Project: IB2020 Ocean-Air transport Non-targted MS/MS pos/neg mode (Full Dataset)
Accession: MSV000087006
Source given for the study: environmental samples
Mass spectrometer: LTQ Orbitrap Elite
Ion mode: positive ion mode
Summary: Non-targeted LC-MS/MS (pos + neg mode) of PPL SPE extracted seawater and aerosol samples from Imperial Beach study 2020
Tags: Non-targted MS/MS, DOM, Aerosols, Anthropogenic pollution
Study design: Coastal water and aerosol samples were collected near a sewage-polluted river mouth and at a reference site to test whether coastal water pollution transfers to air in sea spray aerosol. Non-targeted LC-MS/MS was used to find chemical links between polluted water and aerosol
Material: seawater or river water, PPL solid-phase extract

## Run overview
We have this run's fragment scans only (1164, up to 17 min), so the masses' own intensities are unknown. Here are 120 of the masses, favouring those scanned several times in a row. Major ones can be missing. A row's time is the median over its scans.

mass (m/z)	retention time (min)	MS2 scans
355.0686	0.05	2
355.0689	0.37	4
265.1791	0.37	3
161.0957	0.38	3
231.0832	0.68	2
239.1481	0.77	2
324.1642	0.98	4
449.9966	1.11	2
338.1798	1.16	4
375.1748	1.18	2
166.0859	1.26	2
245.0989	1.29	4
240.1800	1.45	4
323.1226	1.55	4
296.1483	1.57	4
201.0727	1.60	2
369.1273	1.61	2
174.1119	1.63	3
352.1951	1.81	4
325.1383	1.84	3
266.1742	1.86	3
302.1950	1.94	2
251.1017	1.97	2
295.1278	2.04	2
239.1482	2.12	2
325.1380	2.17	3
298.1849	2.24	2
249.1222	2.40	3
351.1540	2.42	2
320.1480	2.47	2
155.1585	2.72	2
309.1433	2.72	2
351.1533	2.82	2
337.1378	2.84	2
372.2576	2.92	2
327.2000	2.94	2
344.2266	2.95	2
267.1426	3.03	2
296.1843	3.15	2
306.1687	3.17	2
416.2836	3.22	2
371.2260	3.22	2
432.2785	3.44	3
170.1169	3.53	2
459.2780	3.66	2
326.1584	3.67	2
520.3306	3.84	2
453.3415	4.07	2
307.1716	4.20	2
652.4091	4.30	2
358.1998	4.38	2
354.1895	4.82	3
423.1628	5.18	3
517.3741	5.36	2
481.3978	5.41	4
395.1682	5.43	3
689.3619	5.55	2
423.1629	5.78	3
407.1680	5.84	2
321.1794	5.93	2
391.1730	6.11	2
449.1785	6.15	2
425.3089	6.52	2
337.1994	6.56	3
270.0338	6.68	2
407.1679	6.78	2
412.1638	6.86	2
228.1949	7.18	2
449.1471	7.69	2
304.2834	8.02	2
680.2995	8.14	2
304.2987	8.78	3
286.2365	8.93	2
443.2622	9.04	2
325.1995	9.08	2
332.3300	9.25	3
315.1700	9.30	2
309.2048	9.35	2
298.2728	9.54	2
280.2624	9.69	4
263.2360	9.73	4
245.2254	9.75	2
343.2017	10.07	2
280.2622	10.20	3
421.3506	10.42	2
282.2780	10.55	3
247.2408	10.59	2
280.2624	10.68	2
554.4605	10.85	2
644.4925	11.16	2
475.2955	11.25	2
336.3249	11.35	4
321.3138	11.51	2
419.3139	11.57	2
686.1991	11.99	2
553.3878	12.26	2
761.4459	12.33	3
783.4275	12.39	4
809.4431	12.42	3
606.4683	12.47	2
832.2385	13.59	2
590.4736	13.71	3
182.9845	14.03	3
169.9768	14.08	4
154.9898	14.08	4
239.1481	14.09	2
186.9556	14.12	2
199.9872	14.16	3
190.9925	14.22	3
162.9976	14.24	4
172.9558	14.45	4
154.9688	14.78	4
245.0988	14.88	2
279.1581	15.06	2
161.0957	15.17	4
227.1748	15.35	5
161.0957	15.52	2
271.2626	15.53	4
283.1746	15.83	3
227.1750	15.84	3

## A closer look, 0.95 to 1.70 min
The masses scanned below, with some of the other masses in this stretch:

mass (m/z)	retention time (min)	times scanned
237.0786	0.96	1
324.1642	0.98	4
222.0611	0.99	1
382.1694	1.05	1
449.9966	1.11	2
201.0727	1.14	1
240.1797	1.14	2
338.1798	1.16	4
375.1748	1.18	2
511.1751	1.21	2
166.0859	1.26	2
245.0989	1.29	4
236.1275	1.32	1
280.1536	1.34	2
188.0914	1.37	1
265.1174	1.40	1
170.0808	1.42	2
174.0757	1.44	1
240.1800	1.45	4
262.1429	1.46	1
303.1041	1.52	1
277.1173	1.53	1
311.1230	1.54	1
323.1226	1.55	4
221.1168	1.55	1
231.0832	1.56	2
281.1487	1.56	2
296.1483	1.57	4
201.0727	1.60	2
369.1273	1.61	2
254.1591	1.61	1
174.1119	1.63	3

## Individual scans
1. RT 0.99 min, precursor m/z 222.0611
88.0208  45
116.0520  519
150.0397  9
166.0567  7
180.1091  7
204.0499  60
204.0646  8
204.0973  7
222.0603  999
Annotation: Likely formula C8H15NO2S2 ([M+H]+, ion C8H16NO2S2+). Likely class: Carboxylic acids and derivatives.
Peak formulas, by exact mass:
- m/z 88.0208 C3H6NS+ (C5H10O2S lost)
- m/z 116.0520 C5H10NS+ (C3H6O2S lost)
- m/z 204.0499 C8H14NOS2+ (H2O lost)
- m/z 222.0603 C8H16NO2S2+ precursor
Structure candidates for C8H15NO2S2 [M+H]+, most likely first:
- 3-(diethylcarbamothioylsulfanyl)propanoic acid, CCN(CC)C(=S)SCCC(=O)O: 48%
- other: 52%

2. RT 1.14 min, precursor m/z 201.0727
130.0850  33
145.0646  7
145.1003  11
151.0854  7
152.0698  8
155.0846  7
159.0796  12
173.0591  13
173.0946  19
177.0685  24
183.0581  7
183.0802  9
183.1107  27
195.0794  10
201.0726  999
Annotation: Ion formula probably C7H14NaO5+. This ion alone may not settle the call.

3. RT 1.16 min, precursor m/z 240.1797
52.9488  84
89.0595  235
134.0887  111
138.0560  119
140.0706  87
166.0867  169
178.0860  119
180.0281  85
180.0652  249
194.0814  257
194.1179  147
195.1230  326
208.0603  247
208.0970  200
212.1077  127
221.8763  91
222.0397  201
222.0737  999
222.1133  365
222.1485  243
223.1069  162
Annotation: Composition C10H26NO5+; not identified further. This scan alone may not settle the call.

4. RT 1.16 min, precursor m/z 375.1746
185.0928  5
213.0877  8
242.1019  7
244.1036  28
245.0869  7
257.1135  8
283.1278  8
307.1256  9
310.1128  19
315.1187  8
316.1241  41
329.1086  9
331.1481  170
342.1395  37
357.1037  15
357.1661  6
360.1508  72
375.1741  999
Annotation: Likely formula C16H26N2O8 ([M+H]+, ion C16H27N2O8+). This scan alone may not settle the call.
Peak formulas, by exact mass:
- m/z 244.1036 C10H16N2O5+•
- m/z 307.1256 C15H19N2O5+
- m/z 310.1128 C14H18N2O6+•
- m/z 316.1241 C13H20N2O7+•
- m/z 331.1481 C14H23N2O7+ (C2H4O lost)
- m/z 342.1395 C15H22N2O7+•
- m/z 360.1508 C15H24N2O8+•
- m/z 375.1741 C16H27N2O8+ precursor

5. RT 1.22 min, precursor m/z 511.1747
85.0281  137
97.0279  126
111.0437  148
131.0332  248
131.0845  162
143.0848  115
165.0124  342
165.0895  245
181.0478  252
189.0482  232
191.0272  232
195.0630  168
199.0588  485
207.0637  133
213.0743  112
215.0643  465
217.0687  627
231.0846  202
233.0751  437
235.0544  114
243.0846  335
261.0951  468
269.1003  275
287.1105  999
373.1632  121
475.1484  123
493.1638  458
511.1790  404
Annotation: Fragments with one fitting formula: 143.0848 C11H11+, 131.0845 C10H11+, 131.0332 C5H7O4+, 97.0279 C5H5O2+, 85.0281 C4H5O2+. No confident formula. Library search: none.

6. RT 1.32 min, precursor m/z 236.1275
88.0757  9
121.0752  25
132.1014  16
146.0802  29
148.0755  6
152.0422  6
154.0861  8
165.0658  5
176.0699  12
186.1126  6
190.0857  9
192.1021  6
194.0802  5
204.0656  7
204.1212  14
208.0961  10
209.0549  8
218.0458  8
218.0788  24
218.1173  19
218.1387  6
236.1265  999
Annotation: Composition C13H18NO3+; not identified further. This scan alone may not settle the call.

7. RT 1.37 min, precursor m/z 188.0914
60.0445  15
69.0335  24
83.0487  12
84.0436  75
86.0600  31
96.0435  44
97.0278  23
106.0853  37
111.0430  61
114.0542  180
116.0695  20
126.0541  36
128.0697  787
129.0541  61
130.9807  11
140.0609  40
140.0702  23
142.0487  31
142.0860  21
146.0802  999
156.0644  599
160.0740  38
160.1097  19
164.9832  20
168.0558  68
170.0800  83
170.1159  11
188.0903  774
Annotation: Likely formula C8H13NO4 ([M+H]+, ion C8H14NO4+).
Peak formulas, by exact mass:
- m/z 84.0436 C4H6NO+ (C4H8O3 lost)
- m/z 96.0435 C5H6NO+ (C3H8O3 lost)
- m/z 111.0430 C6H7O2+ (C2H7NO2 lost)
- m/z 114.0542 C5H8NO2+ (C3H6O2 lost)
- m/z 128.0697 C6H10NO2+ (C2H4O2 lost)
- m/z 129.0541 C6H9O3+ (C2H5NO lost)
- m/z 146.0802 C6H12NO3+ (C2H2O lost)
- m/z 156.0644 C7H10NO3+ (CH4O lost)
- m/z 170.0800 C8H12NO3+ (H2O lost)
- m/z 188.0903 C8H14NO4+ precursor
Structure candidates for C8H13NO4 [M+H]+, most likely first:
- methyl (2S,4R)-1-acetyl-4-hydroxypyrrolidine-2-carboxylate, COC(=O)C1CC(O)CN1C(C)=O: 6%
- methyl (Z)-2-acetamido-4-methoxybut-2-enoate, COCC=C(NC(C)=O)C(=O)OC: 6%
- other: 88%

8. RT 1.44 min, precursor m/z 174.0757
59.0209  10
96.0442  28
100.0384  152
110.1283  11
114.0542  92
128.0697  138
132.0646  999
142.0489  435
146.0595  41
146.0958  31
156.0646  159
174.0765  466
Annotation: Likely formula C7H11NO4 ([M+H]+, ion C7H12NO4+).
Peak formulas, by exact mass:
- m/z 100.0384 C4H6NO2+ (C3H6O2 lost)
- m/z 114.0542 C5H8NO2+ (C2H4O2 lost)
- m/z 128.0697 C6H10NO2+ (CH2O2 lost)
- m/z 132.0646 C5H10NO3+ (C2H2O lost)
- m/z 142.0489 C6H8NO3+ (CH4O lost)
- m/z 156.0646 C7H10NO3+ (H2O lost)
- m/z 174.0765 C7H12NO4+ precursor

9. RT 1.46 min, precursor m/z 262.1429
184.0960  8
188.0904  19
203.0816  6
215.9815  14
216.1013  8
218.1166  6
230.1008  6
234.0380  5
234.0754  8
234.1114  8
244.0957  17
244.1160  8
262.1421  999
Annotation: Composition C15H20NO3+; not identified further. This scan alone may not settle the call.

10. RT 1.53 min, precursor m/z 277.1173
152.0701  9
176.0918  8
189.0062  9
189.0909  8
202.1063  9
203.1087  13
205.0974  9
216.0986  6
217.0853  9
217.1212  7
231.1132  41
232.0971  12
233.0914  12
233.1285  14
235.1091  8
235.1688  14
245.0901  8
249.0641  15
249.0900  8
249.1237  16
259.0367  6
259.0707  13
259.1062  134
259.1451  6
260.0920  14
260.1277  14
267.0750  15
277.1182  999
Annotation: Reads as calcium adduct ion (CaC11H22N2O2Na+).

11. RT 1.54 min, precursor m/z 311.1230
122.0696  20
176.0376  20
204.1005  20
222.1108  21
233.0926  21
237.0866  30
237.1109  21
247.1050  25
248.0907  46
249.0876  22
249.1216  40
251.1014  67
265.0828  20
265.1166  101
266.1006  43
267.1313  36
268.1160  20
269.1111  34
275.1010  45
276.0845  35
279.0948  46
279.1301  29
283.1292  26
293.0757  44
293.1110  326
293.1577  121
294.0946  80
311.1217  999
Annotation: Tentatively NC(=O)CCC(NC(Cc1ccc(O)cc1)C(=O)O)C(=O)O or a related isomer (C14H18N2O6, [M+H]+).
Peak formulas, by exact mass:
- m/z 204.1005 C12H14NO2+ (C2H5NO4 lost)
- m/z 222.1108 C12H16NO3+ (C2H3NO3 lost)
- m/z 237.1109 C13H17O4+ (CH2N2O2 lost)
- m/z 247.1050 C13H15N2O3+ (CH2O2 + H2O lost)
- m/z 248.0907 C13H14NO4+ (CH5NO2 lost)
- m/z 249.1216 C13H17N2O3+ (CH2O3 lost)
- m/z 251.1014 C12H15N2O4+ (C2H4O2 lost)
- m/z 265.1166 C13H17N2O4+ (CH2O2 lost)
- m/z 266.1006 C13H16NO5+ (CH3NO lost)
- m/z 267.1313 C13H19N2O4+ (CO2 lost)
- m/z 268.1160 C13H18NO5+ (HNCO lost)
- m/z 269.1111 C12H17N2O5+ (C2H2O lost)
- m/z 275.1010 C14H15N2O4+ (2 H2O lost)
- m/z 276.0845 C14H14NO5+ (H2O + NH3 lost)
- m/z 279.0948 C13H15N2O5+ (CH4O lost)
- m/z 293.1110 C14H17N2O5+ (H2O lost)
- m/z 294.0946 C14H16NO6+ (NH3 lost)
- m/z 311.1217 C14H19N2O6+ precursor
Structure candidates for C14H18N2O6 [M+H]+, most likely first:
- NC(=O)CCC(NC(Cc1ccc(O)cc1)C(=O)O)C(=O)O: 36%
- Glutamyltyrosine, NC(CCC(=O)NC(Cc1ccc(O)cc1)C(=O)O)C(=O)O: 3%
- other: 61%

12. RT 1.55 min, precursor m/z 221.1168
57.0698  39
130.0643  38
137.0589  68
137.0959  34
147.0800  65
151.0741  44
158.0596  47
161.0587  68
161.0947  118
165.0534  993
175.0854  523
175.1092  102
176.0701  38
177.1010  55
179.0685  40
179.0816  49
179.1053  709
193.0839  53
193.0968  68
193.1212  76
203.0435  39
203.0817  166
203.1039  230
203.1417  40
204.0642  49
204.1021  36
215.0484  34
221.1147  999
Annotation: Ion formula probably C13H17O3+.
Peak formulas, by exact mass:
- m/z 137.0589 C8H9O2+ (C5H8O lost)
- m/z 147.0800 C10H11O+ (C3H6O2 lost)
- m/z 151.0741 C9H11O2+ (C4H6O lost)
- m/z 161.0587 C10H9O2+ (C3H8O lost)
- m/z 161.0947 C11H13O+ (C2H4O2 lost)
- m/z 165.0534 C9H9O3+ (C4H8 lost)
- m/z 179.0685 C10H11O3+ (C3H6 lost)
- m/z 179.1053 C11H15O2+ (C2H2O lost)
- m/z 193.0839 C11H13O3+ (C2H4 lost)
- m/z 193.1212 C12H17O2+ (CO lost)
- m/z 221.1147 C13H17O3+ precursor

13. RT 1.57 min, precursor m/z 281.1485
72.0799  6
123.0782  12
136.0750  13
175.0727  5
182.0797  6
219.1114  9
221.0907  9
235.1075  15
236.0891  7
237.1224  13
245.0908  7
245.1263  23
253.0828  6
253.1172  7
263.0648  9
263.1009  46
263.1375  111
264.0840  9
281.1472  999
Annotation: Composition C14H21N2O4+; not identified further. This scan alone may not settle the call.
Peak formulas, by exact mass:
- m/z 72.0799 C4H10N+
- m/z 136.0750 C8H10NO+ (C6H11NO3 lost)
- m/z 182.0797 C9H12NO3+ (C5H9NO lost)
- m/z 219.1114 C12H15N2O2+ (C2H6O2 lost)
- m/z 221.0907 C11H13N2O3+ (C3H8O lost)
- m/z 236.0891 C12H14NO4+ (C2H7N lost)
- m/z 237.1224 C12H17N2O3+ (C2H4O lost)
- m/z 245.1263 C14H17N2O2+ (2 H2O lost)
- m/z 253.1172 C12H17N2O4+ (C2H4 lost)
- m/z 263.1375 C14H19N2O3+ (H2O lost)
- m/z 281.1472 C14H21N2O4+ precursor

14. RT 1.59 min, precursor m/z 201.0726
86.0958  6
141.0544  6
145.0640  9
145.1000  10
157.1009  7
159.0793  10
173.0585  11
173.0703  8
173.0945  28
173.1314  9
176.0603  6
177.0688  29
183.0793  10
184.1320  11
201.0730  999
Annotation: No confident formula. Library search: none.

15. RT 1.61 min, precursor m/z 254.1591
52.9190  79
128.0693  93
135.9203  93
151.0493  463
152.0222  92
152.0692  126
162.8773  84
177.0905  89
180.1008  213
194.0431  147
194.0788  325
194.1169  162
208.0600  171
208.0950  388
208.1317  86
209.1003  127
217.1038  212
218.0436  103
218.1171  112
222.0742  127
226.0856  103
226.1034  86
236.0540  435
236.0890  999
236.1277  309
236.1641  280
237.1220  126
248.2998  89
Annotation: Composition C10H24NO6+; not identified further. This scan alone may not settle the call.

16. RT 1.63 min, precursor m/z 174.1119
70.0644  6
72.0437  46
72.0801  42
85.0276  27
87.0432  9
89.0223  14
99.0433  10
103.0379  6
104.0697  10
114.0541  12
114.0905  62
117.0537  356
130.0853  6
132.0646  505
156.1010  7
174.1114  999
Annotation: Composition C8H16NO3+; not identified further.
Peak formulas, by exact mass:
- m/z 72.0437 C3H6NO+ (C5H10O2 lost)
- m/z 72.0801 C4H10N+ (C4H6O3 lost)
- m/z 85.0276 C4H5O2+ (C4H11NO lost)
- m/z 114.0905 C6H12NO+ (C2H4O2 lost)
- m/z 117.0537 C5H9O3+ (C3H7N lost)
- m/z 132.0646 C5H10NO3+ (C3H6 lost)
- m/z 174.1114 C8H16NO3+ precursor

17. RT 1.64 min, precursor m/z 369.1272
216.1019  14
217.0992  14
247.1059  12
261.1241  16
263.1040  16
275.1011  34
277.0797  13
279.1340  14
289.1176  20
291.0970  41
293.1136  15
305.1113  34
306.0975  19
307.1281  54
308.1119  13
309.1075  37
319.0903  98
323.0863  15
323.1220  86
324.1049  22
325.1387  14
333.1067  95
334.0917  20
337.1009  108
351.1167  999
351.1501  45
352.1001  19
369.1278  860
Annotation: Likely formula C16H20N2O8 ([M+H]+, ion C16H21N2O8+).
Peak formulas, by exact mass:
- m/z 319.0903 C15H15N2O6+
- m/z 323.1220 C15H19N2O6+ (CH2O2 lost)
- m/z 337.1009 C15H17N2O7+ (CH4O lost)
- m/z 351.1167 C16H19N2O7+ (H2O lost)
- m/z 369.1278 C16H21N2O8+ precursor

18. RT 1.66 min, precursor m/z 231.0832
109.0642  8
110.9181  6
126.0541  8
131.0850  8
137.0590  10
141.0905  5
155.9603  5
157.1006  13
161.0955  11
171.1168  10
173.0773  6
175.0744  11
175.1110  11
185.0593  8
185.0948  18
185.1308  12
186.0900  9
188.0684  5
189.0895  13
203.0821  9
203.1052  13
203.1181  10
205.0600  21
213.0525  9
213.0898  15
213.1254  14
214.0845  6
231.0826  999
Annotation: Ion formula probably C8H16NaO6+. This scan alone may not settle the call.

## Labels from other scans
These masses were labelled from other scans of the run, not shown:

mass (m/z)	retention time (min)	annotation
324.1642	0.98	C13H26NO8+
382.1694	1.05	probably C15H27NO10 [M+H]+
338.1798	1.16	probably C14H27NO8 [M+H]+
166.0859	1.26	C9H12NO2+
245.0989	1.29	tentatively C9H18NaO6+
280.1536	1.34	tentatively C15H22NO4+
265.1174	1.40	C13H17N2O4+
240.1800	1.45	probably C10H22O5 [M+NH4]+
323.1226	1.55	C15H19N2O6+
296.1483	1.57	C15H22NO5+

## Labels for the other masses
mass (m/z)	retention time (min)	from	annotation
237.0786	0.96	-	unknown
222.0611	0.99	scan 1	probably C8H15NO2S2 [M+H]+
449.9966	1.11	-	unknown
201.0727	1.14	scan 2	tentatively C7H14NaO5+
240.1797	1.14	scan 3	probably C10H26NO5+
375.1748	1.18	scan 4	probably C16H26N2O8 [M+H]+
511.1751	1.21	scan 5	unknown
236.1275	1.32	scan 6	probably C13H18NO3+
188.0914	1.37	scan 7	probably C8H13NO4 [M+H]+
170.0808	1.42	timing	probably [M+H-H2O]+ of the molecule that gives 188.0914 (C8H13NO4)
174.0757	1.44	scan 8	probably C7H11NO4 [M+H]+
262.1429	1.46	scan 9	probably C15H20NO3+
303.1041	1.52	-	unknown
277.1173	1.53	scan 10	probably a calcium adduct ion
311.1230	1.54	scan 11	tentatively NC(=O)CCC(NC(Cc1ccc(O)cc1)C(=O)O)C(=O)O or an isomer, C14H18N2O6 [M+H]+
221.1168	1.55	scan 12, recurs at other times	tentatively C13H17O3+ (perhaps background, or a peak's tail)
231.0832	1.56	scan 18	tentatively C8H16NaO6+
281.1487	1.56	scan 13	probably C14H21N2O4+
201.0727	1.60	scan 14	unknown
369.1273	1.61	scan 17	probably C16H20N2O8 [M+H]+
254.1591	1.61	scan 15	probably C10H24NO6+
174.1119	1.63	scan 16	C8H16NO3+

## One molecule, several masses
- At 1.37 min, 2 masses probably come from one molecule, C8H13NO4: 188.0914 [M+H]+ and 170.0808 [M+H-H2O]+.